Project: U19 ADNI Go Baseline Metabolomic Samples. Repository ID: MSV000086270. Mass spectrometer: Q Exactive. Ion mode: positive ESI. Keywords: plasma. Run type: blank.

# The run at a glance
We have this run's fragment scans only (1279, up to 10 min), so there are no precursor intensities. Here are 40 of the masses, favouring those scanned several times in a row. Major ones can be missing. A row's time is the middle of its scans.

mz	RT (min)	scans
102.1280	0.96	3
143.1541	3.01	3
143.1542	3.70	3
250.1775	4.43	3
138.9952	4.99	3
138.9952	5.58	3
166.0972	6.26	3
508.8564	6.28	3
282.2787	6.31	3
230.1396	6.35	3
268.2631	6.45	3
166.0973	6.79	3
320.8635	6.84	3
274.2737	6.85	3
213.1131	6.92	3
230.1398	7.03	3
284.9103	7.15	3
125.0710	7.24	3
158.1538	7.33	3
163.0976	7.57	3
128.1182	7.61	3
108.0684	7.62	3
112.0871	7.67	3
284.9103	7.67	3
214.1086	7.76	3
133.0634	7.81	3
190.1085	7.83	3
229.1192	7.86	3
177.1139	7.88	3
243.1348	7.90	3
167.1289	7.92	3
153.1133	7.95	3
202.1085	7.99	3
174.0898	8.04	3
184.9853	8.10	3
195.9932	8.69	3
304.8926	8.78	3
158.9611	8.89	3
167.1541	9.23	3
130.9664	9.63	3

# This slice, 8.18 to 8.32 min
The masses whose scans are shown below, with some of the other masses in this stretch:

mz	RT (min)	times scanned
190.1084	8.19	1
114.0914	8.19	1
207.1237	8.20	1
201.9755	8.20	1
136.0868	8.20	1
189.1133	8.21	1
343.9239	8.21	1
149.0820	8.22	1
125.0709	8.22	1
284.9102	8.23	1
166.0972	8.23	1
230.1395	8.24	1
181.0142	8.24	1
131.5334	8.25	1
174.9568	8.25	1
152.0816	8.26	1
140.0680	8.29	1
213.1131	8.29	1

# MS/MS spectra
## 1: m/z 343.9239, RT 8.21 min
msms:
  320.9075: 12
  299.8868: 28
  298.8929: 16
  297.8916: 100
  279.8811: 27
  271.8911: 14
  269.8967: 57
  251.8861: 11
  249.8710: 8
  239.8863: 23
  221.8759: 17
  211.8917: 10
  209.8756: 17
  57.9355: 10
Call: Likely inorganic or metal-containing ion. (p = 0.80)

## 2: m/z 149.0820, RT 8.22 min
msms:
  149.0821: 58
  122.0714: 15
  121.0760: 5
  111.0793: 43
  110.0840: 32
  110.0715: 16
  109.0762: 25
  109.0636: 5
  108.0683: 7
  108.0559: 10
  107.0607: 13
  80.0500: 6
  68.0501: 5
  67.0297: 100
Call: Ion C7H9N4+, likely [M+H]+ of C7H8N4; structure open. (p = 0.78).
Structure candidates for C7H8N4 [M+H]+, most likely first: (2,6-dimethylpyrimidin-4-yl)cyanamide, Cc1cc(NC#N)nc(C)n1 22% | (4,6-Dimethylpyrimidin-2-yl)cyanamide, Cc1cc(C)nc(NC#N)n1 14% | 5,7-dimethyl-[1,2,4]triazolo[1,5-a]pyrimidine, Cc1cc(C)n2ncnc2n1 10% | something else 54%
Peak formulas, by exact mass: 67.0297 C3H3N2+ | 68.0501 C4H6N+ | 80.0500 C5H6N+ | 107.0607 C6H7N2+ | 108.0559 C5H6N3+ | 109.0762 C6H9N2+ | 110.0715 C5H8N3+ | 122.0714 C6H8N3+ | 149.0821 C7H9N4+ (precursor)

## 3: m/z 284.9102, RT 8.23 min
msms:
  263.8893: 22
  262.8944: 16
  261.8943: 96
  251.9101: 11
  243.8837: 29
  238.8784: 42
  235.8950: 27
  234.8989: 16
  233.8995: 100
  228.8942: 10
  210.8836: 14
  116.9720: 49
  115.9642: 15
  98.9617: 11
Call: Likely inorganic or metal-containing ion. (p = 0.80)

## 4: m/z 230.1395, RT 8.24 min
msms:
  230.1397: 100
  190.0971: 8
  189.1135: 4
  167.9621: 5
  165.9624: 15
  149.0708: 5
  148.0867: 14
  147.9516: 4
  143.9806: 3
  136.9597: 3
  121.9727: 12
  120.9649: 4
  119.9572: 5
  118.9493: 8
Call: Composition C12H16N5+; not identified further. This scan alone may not settle the call.

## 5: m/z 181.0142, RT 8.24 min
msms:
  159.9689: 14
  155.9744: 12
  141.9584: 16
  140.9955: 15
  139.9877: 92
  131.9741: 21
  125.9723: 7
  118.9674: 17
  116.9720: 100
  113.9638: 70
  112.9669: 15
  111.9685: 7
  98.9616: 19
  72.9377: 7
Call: Likely inorganic or metal-containing ion. (p = 0.80)

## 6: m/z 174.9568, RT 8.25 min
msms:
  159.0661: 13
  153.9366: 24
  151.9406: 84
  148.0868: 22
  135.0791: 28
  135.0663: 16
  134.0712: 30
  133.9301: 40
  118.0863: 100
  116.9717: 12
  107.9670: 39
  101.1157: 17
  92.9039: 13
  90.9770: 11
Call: Likely inorganic or metal-containing ion. This scan alone may not settle the call. (p = 0.78)

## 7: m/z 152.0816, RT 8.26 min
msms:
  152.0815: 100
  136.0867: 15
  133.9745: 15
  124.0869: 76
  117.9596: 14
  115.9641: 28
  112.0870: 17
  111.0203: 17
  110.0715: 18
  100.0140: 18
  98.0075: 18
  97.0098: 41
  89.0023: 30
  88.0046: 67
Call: Composition C7H10N3O+; not identified further.

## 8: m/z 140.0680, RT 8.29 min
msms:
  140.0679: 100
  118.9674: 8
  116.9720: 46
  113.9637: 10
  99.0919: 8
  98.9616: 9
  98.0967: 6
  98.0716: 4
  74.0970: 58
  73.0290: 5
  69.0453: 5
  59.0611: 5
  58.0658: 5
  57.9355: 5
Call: By mass alone: 98.0716 C4H8N3+, 73.0290 C3H5O2+, 69.0453 C3H5N2+. No confident formula. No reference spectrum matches.

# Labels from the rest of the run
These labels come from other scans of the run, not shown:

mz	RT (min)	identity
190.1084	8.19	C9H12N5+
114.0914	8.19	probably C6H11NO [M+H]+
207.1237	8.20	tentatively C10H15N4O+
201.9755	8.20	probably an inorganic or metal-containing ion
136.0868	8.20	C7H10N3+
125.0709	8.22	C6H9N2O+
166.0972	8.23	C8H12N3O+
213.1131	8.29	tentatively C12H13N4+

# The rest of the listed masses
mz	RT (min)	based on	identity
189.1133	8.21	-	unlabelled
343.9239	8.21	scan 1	probably an inorganic or metal-containing ion
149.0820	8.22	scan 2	probably C7H8N4 [M+H]+
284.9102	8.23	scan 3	probably an inorganic or metal-containing ion
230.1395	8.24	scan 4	probably C12H16N5+
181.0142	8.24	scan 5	probably an inorganic or metal-containing ion
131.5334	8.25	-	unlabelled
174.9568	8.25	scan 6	probably an inorganic or metal-containing ion
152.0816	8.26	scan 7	probably C7H10N3O+
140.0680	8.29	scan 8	unlabelled